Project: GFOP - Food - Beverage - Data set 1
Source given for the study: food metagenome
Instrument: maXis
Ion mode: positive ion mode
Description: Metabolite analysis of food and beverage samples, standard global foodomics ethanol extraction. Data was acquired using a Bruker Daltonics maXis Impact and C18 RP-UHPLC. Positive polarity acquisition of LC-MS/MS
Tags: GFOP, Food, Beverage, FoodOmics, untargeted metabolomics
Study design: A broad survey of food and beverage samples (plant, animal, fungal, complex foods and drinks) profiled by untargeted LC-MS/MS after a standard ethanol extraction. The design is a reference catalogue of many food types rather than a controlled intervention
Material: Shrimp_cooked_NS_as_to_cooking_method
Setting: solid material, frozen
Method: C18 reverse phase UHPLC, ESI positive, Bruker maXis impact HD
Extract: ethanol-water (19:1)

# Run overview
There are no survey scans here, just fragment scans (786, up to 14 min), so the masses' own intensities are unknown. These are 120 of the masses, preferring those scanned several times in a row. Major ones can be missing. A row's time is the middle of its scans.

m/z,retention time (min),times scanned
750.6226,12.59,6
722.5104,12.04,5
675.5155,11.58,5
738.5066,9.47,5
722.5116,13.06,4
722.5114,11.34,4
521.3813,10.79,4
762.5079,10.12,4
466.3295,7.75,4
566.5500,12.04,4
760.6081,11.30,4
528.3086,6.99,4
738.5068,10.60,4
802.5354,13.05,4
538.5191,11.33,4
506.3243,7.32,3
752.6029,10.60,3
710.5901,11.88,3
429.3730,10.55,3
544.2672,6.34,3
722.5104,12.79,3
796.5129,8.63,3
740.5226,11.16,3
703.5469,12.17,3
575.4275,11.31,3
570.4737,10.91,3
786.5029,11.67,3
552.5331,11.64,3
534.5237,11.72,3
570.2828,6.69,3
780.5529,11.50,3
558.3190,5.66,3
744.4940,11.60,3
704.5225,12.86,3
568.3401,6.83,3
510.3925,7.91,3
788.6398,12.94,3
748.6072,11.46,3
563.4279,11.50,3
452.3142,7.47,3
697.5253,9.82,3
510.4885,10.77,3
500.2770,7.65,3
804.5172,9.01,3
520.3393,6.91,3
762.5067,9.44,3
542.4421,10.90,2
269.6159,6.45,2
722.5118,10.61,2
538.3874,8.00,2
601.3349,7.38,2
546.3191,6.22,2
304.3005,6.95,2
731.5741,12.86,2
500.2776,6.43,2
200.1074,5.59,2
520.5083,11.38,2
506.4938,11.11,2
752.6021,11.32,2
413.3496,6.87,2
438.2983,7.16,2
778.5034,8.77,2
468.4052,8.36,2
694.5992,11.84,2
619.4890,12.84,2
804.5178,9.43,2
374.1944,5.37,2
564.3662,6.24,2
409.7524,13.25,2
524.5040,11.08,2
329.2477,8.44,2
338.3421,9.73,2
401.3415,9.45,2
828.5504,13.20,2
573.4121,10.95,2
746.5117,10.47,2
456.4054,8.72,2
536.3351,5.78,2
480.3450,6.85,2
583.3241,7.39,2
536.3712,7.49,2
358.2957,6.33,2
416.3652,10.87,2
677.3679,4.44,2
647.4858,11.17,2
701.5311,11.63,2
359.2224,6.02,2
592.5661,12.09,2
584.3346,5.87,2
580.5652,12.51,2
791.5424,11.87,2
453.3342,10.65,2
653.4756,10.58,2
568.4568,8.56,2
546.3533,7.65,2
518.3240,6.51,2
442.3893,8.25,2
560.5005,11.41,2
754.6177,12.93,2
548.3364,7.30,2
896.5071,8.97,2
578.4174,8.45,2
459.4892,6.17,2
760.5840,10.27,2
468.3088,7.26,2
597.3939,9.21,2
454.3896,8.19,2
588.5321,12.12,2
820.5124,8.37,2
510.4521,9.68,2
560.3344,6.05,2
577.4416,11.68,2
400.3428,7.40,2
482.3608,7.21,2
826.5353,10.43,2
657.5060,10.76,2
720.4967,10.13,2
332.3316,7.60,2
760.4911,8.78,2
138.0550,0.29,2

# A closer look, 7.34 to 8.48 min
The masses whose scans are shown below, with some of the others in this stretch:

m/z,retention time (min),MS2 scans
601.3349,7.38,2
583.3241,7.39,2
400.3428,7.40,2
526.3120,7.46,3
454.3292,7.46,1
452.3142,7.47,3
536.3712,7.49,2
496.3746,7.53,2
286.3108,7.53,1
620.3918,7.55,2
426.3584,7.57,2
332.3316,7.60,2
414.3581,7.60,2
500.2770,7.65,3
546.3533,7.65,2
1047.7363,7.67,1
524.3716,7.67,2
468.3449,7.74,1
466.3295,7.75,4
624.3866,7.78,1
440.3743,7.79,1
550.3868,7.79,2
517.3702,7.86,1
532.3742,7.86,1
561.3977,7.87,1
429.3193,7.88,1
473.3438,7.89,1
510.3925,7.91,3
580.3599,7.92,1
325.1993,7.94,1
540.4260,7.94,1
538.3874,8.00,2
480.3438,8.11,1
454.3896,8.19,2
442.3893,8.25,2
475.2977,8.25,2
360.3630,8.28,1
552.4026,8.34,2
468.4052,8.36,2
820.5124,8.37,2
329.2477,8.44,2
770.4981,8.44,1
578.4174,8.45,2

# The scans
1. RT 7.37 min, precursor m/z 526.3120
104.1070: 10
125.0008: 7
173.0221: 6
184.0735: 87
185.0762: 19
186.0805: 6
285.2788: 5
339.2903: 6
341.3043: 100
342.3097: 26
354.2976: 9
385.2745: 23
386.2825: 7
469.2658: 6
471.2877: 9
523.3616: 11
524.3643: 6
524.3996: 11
Composition C24H49NO9P+; not identified further.

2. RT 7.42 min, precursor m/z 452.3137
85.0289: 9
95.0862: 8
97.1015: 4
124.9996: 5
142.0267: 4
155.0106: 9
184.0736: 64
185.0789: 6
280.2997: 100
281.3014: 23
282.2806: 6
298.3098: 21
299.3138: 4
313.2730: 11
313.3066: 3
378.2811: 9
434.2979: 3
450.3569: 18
Likely the lipid LPE O-17:1 (C22H46NO6P, [M+H]+). Estimated probability 0.86.
Annotated peaks: 85.0289 C4H5O2+ | 95.0862 C7H11+ | 124.9996 C2H6O4P+ | 142.0267 C2H9NO4P+ | 155.0106 C3H8O5P+ | 280.2997 C19H38N+ | 282.2806 C18H36NO+

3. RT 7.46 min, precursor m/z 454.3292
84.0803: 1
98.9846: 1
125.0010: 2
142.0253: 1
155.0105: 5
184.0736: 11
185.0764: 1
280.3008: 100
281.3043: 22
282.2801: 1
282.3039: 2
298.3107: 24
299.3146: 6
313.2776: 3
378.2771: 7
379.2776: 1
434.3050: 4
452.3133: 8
Likely the lipid LPE O-17:0 (C22H48NO6P, [M+H]+). Estimated probability 0.76.
Annotated peaks: 155.0105 C3H8O5P+ | 280.3008 C19H38N+ | 298.3107 C19H40NO+ | 378.2771 C19H41NO4P+

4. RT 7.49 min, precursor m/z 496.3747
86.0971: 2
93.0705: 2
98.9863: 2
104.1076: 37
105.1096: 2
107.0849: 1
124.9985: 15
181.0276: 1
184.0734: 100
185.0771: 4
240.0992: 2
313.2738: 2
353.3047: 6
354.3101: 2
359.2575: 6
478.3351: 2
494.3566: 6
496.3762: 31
Likely formula C25H54NO6P ([M+H]+, ion C25H55NO6P+). Estimated probability 0.96. Likely class: Glycerophospholipids.
Annotated peaks: 104.1076 C5H14NO+ | 353.3047 C22H41O3+ | 496.3762 C25H55NO6P+ (precursor)

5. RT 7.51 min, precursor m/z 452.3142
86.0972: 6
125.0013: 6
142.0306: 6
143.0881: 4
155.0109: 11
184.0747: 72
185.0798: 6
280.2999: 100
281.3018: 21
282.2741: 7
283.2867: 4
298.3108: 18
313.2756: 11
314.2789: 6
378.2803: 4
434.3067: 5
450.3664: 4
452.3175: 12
Likely the lipid LPE O-17:1 (C22H46NO6P, [M+H]+). Estimated probability 0.84.
Annotated peaks: 86.0972 C5H12N+ | 155.0109 C3H8O5P+ | 280.2999 C19H38N+ | 298.3108 C19H40NO+ | 313.2756 C19H37O3+ | 452.3175 C22H47NO6P+ (precursor)

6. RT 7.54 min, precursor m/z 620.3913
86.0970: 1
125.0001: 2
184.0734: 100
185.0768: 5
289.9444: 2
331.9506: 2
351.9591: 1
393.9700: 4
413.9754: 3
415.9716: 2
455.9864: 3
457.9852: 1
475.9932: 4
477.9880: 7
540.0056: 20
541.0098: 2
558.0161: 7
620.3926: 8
Best ion formula, uncertain: C31H59NO9P+.

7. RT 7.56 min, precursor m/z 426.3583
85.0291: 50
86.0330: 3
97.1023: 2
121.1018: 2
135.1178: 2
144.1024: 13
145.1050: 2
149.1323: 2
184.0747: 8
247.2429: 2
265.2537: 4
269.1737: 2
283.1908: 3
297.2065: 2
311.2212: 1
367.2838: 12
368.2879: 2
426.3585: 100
Lipid: CAR 18:1 (C25H47NO4, [M+H]+).
Annotated peaks: 85.0291 C4H5O2+ | 121.1018 C9H13+ | 135.1178 C10H15+ | 144.1024 C7H14NO2+ | 265.2537 C18H33O+ | 283.1908 C16H27O4+ | 426.3585 C25H48NO4+ (precursor)

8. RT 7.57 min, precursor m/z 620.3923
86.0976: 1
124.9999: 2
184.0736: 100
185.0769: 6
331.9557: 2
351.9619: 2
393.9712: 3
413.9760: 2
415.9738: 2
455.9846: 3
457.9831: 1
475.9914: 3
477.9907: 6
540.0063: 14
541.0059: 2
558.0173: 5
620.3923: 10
Best ion formula, uncertain: C31H59NO9P+.

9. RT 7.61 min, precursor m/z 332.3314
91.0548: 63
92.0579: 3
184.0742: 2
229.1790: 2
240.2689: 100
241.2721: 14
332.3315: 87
Composition C23H42N+; not identified further. Estimated probability 1.00. Likely class: Benzene and substituted derivatives.
Annotated peaks: 91.0548 C7H7+ | 240.2689 C16H34N+ | 332.3315 C23H42N+ (precursor)

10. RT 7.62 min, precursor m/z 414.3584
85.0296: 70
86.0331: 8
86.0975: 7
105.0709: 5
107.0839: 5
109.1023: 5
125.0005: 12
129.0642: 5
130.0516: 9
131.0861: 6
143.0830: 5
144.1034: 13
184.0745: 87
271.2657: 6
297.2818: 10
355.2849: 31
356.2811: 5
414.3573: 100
Fragments are those of a acylcarnitine. Mass fits CAR 17:0, C24H47NO4, as [M+H]+.
Annotated peaks: 85.0296 C4H5O2+ | 86.0975 C5H12N+ | 105.0709 C8H9+ | 109.1023 C8H13+ | 131.0861 C10H11+ | 355.2849 C21H39O4+ | 356.2811 C20H38NO4+ | 414.3573 C24H48NO4+ (precursor)

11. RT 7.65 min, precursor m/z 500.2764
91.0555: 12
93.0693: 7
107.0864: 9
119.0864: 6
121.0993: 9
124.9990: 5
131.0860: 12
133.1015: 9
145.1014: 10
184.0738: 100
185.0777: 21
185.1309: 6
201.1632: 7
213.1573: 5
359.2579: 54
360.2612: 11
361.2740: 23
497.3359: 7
Best ion formula, uncertain: C25H43NO7P+. Estimated probability 0.79. Likely class: Glycerophospholipids.
Annotated peaks: 93.0693 C7H9+ | 107.0864 C8H11+ | 119.0864 C9H11+ | 131.0860 C10H11+ | 133.1015 C10H13+ | 145.1014 C11H13+ | 359.2579 C23H35O3+ | 361.2740 C23H37O3+

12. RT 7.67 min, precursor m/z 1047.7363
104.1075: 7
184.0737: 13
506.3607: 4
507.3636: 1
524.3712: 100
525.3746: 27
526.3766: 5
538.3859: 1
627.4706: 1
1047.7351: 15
Composition C52H109N2O14P2+; not identified further. Much of the strong signal is not assigned to this ion.

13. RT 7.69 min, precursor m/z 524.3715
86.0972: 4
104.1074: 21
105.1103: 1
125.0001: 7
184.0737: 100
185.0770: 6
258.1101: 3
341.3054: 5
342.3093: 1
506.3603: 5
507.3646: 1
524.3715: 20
Fragments are those of a lysophosphatidylcholine. Mass fits LPC 18:0, C26H54NO7P, as [M+H]+. The spectrum gives chain length, not branching or attachment site.
Annotated peaks: 86.0972 C5H12N+ | 104.1074 C5H14NO+ | 125.0001 C2H6O4P+ | 341.3054 C21H41O3+ | 506.3603 C26H53NO6P+ | 524.3715 C26H55NO7P+ (precursor)

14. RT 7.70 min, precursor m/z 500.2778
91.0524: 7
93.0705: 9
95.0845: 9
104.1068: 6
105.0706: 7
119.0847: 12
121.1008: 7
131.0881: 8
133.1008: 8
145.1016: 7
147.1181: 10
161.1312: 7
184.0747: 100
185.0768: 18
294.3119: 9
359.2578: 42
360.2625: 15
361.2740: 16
Best ion formula, uncertain: C25H43NO7P+. Estimated probability 0.79. Likely class: Glycerophospholipids.
Annotated peaks: 93.0705 C7H9+ | 104.1068 C5H14NO+ | 105.0706 C8H9+ | 121.1008 C9H13+ | 133.1008 C10H13+ | 145.1016 C11H13+ | 147.1181 C11H15+ | 359.2578 C23H35O3+ | 361.2740 C23H37O3+

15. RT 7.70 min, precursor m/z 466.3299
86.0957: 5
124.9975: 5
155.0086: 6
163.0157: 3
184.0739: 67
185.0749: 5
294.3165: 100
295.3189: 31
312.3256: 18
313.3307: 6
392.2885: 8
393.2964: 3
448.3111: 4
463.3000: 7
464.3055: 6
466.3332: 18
Likely formula C23H48NO6P ([M+H]+, ion C23H49NO6P+). Estimated probability 0.77. Likely class: Glycerophospholipids. A better scan would help confirm this.
Annotated peaks: 86.0957 C5H12N+ | 294.3165 C20H40N+ | 466.3332 C23H49NO6P+ (precursor)

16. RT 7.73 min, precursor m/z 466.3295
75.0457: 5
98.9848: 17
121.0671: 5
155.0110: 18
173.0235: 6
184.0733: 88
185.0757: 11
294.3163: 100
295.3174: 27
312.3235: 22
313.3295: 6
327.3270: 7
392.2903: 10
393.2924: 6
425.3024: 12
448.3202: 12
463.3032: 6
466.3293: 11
Likely formula C23H48NO6P ([M+H]+, ion C23H49NO6P+). Estimated probability 0.95. Likely class: Glycerophospholipids.
Annotated peaks: 98.9848 H4O4P+ | 155.0110 C3H8O5P+ | 294.3163 C20H40N+ | 327.3270 C21H43O2+ | 425.3024 C21H46O6P+ | 448.3202 C23H47NO5P+ | 466.3293 C23H49NO6P+ (precursor)

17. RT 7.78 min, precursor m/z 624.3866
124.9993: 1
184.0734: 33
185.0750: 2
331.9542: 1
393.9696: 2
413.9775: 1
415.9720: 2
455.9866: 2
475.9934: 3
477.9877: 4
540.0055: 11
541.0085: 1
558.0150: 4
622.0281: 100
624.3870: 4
Best ion formula, uncertain: C30H59NO10P+. Much of the strong signal is not assigned to this ion.

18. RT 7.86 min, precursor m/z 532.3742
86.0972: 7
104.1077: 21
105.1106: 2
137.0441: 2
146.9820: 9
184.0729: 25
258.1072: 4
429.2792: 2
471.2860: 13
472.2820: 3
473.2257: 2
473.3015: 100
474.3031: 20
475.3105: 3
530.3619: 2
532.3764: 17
Level 3: C26H56NO6P | [M+Na]+ | LPC O-18:0 or isomer. Belongs to ether lysophosphatidylcholine.
Annotated peaks: 86.0972 C5H12N+ | 104.1077 C5H14NO+ | 146.9820 C2H5NaO4P+ | 473.3015 C23H47NaO6P+ | 532.3764 C26H56NNaO6P+ (precursor)

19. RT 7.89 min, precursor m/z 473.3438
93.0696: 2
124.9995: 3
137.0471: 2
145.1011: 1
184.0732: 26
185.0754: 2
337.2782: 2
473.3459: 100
Low-mass fragments fit 145.1011 C11H13+, 93.0696 C7H9+.

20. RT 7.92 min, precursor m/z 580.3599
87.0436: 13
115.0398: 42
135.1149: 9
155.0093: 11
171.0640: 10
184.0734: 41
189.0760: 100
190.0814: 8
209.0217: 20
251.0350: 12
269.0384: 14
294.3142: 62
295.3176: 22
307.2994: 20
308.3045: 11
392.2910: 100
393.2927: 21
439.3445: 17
Composition C28H55NO9P+; not identified further. Estimated probability 0.93. Likely class: Glycerophospholipids.
Annotated peaks: 87.0436 C4H7O2+ | 115.0398 C5H7O3+ | 189.0760 C8H13O5+ | 209.0217 C6H10O6P+ | 307.2994 C21H39O+

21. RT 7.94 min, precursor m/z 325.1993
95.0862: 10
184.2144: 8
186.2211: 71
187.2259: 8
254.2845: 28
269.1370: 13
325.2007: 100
Losses from the precursor: C4H8 to 269.1370. Low-mass fragments fit 95.0862 C7H11+.

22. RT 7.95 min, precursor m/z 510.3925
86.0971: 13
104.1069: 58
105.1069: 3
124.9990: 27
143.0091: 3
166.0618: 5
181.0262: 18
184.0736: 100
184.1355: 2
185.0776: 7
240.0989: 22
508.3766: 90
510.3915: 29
Comes out with scan 18, and together they fit one molecule, C26H56NO6P, as [M+Na]+ there and [M+H]+ here. That would make the ion C26H57NO6P+.
Annotated peaks: 86.0971 C5H12N+ | 104.1069 C5H14NO+ | 181.0262 C5H10O5P+ | 510.3915 C26H57NO6P+ (precursor)

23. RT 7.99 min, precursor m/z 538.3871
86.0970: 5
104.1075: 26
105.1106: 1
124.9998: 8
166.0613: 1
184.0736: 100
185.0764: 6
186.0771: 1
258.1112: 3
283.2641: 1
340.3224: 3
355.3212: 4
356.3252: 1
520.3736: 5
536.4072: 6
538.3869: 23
Lipid: LPC 19:0 (C27H56NO7P, [M+H]+).
Annotated peaks: 86.0970 C5H12N+ | 104.1075 C5H14NO+ | 124.9998 C2H6O4P+ | 538.3869 C27H57NO7P+ (precursor)

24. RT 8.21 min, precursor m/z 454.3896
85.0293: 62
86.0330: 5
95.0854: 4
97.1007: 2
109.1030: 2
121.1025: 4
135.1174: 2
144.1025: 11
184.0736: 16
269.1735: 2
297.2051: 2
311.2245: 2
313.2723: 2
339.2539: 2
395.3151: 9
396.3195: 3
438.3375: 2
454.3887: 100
CAR 20:1, C27H51NO4, [M+H]+; acylcarnitine by its class-specific fragments.
Annotated peaks: 85.0293 C4H5O2+ | 95.0854 C7H11+ | 121.1025 C9H13+ | 144.1025 C7H14NO2+ | 454.3887 C27H52NO4+ (precursor)

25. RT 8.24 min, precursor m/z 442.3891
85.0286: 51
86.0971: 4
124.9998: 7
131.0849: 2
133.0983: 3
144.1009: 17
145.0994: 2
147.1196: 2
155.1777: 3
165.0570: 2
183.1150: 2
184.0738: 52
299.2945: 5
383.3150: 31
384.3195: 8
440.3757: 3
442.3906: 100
Level 3: CAR 19:0 | C26H51NO4 | [M+H]+.
Annotated peaks: 85.0286 C4H5O2+ | 86.0971 C5H12N+ | 131.0849 C10H11+ | 299.2945 C19H39O2+ | 442.3906 C26H52NO4+ (precursor)

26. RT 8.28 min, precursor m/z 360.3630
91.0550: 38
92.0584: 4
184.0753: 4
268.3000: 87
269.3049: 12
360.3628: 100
Cetalkonium, CCCCCCCCCCCCCCCC[N+](C)(C)Cc1ccccc1 or a close isomer (C25H46N, [M]+). Estimated probability 0.97. Likely class: Benzene and substituted derivatives.
Annotated peaks: 91.0550 C7H7+ | 268.3000 C18H38N+ | 360.3628 C25H46N+ (precursor)

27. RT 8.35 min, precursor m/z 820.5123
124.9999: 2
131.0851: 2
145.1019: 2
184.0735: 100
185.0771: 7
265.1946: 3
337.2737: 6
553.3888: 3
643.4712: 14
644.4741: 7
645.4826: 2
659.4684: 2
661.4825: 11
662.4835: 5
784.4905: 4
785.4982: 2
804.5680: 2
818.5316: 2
Likely the lipid PE 40:8;O2 (C45H74NO10P, [M+H]+). Estimated probability 0.72.
Annotated peaks: 337.2737 C21H37O3+ | 643.4712 C36H68O7P+

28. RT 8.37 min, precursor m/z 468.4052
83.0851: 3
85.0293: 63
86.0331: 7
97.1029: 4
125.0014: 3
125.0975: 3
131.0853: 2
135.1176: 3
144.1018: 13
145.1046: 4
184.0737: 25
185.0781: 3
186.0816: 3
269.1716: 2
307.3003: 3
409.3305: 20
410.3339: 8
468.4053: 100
[M+H]+ of CAR 21:1, C28H53NO4 (rule-based lipid annotation).
Annotated peaks: 83.0851 C6H11+ | 85.0293 C4H5O2+ | 135.1176 C10H15+ | 144.1018 C7H14NO2+ | 307.3003 C21H39O+ | 468.4053 C28H54NO4+ (precursor)

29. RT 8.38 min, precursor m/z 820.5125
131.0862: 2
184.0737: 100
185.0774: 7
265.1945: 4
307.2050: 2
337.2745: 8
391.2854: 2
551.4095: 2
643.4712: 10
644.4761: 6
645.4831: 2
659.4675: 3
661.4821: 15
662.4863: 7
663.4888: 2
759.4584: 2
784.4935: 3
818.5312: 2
Likely the lipid PE 40:8;O2 (C45H74NO10P, [M+H]+). Estimated probability 0.72.
Annotated peaks: 337.2745 C21H37O3+ | 643.4712 C36H68O7P+

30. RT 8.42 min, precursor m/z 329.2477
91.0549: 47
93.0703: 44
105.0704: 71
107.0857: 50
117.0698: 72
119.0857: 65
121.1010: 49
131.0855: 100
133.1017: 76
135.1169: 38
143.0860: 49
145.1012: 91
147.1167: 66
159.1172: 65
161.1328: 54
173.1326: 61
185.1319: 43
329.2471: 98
Composition C22H33O2+; not identified further. Estimated probability 1.00. Likely class: Fatty Acyls.
Annotated peaks: 91.0549 C7H7+ | 93.0703 C7H9+ | 105.0704 C8H9+ | 107.0857 C8H11+ | 117.0698 C9H9+ | 119.0857 C9H11+ | 121.1010 C9H13+ | 131.0855 C10H11+ | 133.1017 C10H13+ | 135.1169 C10H15+ | 143.0860 C11H11+ | 145.1012 C11H13+ | 147.1167 C11H15+ | 159.1172 C12H15+ | 161.1328 C12H17+ | 173.1326 C13H17+ | 329.2471 C22H33O2+ (precursor)

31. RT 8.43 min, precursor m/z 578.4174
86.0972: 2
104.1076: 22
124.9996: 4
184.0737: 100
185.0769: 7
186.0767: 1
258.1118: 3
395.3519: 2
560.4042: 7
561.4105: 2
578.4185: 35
Level 3: LPC 22:1 | C30H60NO7P | [M+H]+.
Annotated peaks: 104.1076 C5H14NO+ | 124.9996 C2H6O4P+ | 578.4185 C30H61NO7P+ (precursor)

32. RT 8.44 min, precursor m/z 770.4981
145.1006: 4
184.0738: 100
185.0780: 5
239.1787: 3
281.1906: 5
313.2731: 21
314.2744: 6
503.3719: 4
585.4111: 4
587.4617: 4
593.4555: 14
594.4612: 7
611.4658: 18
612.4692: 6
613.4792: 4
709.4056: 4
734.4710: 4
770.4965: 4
Likely the lipid PS 35:4 (C41H72NO10P, [M+H]+). Estimated probability 0.76.
Annotated peaks: 281.1906 C20H25O+ | 593.4555 C32H66O7P+ | 611.4658 C32H68O8P+

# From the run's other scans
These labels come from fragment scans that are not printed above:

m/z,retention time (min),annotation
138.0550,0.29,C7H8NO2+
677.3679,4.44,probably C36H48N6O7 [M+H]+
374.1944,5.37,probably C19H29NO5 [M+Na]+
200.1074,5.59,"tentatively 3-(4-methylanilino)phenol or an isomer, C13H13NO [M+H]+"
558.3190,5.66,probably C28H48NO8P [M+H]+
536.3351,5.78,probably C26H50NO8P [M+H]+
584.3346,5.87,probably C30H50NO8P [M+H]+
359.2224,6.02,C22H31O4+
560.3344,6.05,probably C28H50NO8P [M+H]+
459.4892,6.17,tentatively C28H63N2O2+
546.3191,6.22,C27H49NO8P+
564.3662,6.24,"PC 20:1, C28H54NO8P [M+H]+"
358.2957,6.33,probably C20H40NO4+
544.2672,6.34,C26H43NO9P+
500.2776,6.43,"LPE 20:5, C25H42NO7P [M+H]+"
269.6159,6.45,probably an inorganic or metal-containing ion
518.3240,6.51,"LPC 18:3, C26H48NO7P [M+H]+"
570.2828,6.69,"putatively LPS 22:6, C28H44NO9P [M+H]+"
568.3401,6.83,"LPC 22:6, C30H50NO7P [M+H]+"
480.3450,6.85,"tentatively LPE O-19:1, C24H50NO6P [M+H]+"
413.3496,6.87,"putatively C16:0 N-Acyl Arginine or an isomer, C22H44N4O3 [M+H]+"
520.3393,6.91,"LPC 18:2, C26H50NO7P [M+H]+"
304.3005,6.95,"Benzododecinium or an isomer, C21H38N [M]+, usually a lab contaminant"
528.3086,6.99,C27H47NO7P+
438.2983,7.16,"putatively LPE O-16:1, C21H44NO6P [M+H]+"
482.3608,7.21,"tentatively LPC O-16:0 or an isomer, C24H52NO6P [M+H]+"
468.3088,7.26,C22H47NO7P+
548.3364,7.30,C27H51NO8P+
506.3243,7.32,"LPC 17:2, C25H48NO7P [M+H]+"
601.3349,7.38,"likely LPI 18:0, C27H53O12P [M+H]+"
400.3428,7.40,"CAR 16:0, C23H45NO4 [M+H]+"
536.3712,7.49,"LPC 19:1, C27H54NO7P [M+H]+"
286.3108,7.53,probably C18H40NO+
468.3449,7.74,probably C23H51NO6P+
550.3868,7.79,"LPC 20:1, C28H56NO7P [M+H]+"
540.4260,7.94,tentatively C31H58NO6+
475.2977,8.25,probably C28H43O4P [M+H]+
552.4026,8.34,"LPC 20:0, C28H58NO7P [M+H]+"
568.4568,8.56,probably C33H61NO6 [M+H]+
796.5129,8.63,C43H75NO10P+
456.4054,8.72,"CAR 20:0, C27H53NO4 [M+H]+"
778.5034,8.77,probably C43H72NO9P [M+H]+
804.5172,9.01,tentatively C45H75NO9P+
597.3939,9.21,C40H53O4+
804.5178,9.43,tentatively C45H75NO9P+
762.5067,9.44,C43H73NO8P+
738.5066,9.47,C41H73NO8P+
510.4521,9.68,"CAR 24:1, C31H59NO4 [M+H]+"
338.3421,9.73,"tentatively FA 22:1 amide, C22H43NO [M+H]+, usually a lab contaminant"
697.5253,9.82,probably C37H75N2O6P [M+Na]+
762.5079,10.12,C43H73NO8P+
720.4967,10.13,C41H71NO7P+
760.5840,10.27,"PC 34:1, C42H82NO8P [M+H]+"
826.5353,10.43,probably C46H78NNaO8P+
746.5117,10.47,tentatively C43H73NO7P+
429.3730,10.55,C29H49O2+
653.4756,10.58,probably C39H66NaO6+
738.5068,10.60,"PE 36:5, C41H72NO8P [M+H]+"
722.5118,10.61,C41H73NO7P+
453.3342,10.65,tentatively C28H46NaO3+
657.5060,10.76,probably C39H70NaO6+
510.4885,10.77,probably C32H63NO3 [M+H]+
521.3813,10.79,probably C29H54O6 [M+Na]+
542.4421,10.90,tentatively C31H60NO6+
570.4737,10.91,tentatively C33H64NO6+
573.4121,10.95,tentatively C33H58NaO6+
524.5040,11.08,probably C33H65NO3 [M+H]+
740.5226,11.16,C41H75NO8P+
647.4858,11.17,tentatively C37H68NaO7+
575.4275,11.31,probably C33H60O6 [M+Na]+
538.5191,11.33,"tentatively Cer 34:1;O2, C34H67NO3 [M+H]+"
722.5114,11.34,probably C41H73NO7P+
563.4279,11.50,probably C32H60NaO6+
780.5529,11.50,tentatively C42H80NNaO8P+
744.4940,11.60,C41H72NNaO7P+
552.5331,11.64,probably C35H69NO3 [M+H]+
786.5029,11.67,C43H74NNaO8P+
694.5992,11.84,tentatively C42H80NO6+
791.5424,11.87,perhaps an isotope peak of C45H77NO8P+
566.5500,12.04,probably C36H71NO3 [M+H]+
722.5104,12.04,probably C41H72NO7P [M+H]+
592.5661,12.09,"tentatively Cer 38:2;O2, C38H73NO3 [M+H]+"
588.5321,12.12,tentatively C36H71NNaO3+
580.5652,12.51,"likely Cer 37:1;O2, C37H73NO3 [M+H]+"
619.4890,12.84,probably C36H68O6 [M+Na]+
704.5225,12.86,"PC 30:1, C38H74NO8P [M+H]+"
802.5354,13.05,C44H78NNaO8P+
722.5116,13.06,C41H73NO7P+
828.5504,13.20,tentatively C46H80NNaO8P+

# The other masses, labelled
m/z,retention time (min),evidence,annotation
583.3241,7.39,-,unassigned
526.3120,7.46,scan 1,probably C24H49NO9P+
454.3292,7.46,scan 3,"likely LPE O-17:0, C22H48NO6P [M+H]+"
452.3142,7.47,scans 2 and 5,"likely LPE O-17:1, C22H46NO6P [M+H]+"
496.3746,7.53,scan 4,probably C25H54NO6P [M+H]+
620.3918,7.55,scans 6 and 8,tentatively C31H59NO9P+
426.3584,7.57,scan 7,"CAR 18:1, C25H47NO4 [M+H]+"
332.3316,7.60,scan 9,C23H42N+
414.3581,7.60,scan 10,"CAR 17:0, C24H47NO4 [M+H]+"
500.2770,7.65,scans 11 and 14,tentatively C25H43NO7P+
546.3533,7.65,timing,probably [M+Na]+ of the molecule that gives 524.3716 (LPC 18:0)
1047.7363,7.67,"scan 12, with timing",probably [2M+H]+ of the molecule that gives 524.3716 (LPC 18:0)
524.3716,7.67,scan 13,"LPC 18:0, C26H54NO7P [M+H]+"
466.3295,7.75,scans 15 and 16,probably C23H48NO6P [M+H]+
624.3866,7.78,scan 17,tentatively C30H59NO10P+ (the spectrum may be mixed)
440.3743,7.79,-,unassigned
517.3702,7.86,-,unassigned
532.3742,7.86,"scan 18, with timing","tentatively LPC O-18:0 or an isomer, C26H56NO6P [M+Na]+, though it may just be [M+H-H2O]+ of the molecule that gives 550.3868 (LPC 20:1)"
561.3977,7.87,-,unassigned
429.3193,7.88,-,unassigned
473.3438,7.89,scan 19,unassigned
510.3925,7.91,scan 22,probably C26H56NO6P [M+H]+
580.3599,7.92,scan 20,C28H55NO9P+
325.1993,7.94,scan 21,unassigned
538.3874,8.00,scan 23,"LPC 19:0, C27H56NO7P [M+H]+"
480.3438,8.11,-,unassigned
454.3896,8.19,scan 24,"CAR 20:1, C27H51NO4 [M+H]+"
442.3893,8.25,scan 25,"CAR 19:0, C26H51NO4 [M+H]+"
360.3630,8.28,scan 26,"Cetalkonium or an isomer, C25H46N [M]+, usually a lab contaminant"
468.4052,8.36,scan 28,"CAR 21:1, C28H53NO4 [M+H]+"
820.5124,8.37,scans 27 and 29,"likely PE 40:8;O2, C45H74NO10P [M+H]+"
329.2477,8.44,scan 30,C22H33O2+
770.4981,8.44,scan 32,"likely PS 35:4, C41H72NO10P [M+H]+"
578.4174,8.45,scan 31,"LPC 22:1, C30H60NO7P [M+H]+"
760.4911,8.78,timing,probably [M+H-H2O]+ of the molecule that gives 778.5034 (C43H72NO9P)
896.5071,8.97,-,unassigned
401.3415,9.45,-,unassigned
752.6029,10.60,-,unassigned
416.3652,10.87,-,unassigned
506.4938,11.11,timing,probably [M+H-H2O]+ of the molecule that gives 524.5040 (C33H65NO3)
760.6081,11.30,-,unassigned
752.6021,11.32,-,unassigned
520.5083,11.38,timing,probably [M+H-H2O]+ of the molecule that gives 538.5191 (tentatively Cer 34:1;O2)
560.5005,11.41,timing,probably [M+Na]+ of the molecule that gives 538.5191 (tentatively Cer 34:1;O2)
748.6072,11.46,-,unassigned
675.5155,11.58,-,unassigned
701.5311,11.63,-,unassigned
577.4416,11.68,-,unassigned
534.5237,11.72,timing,probably [M+H-H2O]+ of the molecule that gives 552.5331 (C35H69NO3)
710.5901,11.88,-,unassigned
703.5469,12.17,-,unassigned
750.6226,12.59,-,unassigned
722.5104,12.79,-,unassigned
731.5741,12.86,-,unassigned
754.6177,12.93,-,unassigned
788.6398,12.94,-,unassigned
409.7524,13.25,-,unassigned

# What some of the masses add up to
- At 7.67 min, 3 masses probably come from one molecule, LPC 18:0 (C26H54NO7P): 524.3716 [M+H]+, 546.3533 [M+Na]+ and 1047.7363 [2M+H]+.
- At 8.77 min, 2 masses probably come from one molecule, C43H72NO9P: 778.5034 [M+H]+ and 760.4911 [M+H-H2O]+.
- At 11.08 min, 2 masses probably come from one molecule, C33H65NO3: 524.5040 [M+H]+ and 506.4938 [M+H-H2O]+.
- At 11.33 min, 3 masses probably come from one molecule, tentatively Cer 34:1;O2 (C34H67NO3): 538.5191 [M+H]+, 560.5005 [M+Na]+ and 520.5083 [M+H-H2O]+.
- At 11.64 min, 2 masses probably come from one molecule, C35H69NO3: 552.5331 [M+H]+ and 534.5237 [M+H-H2O]+.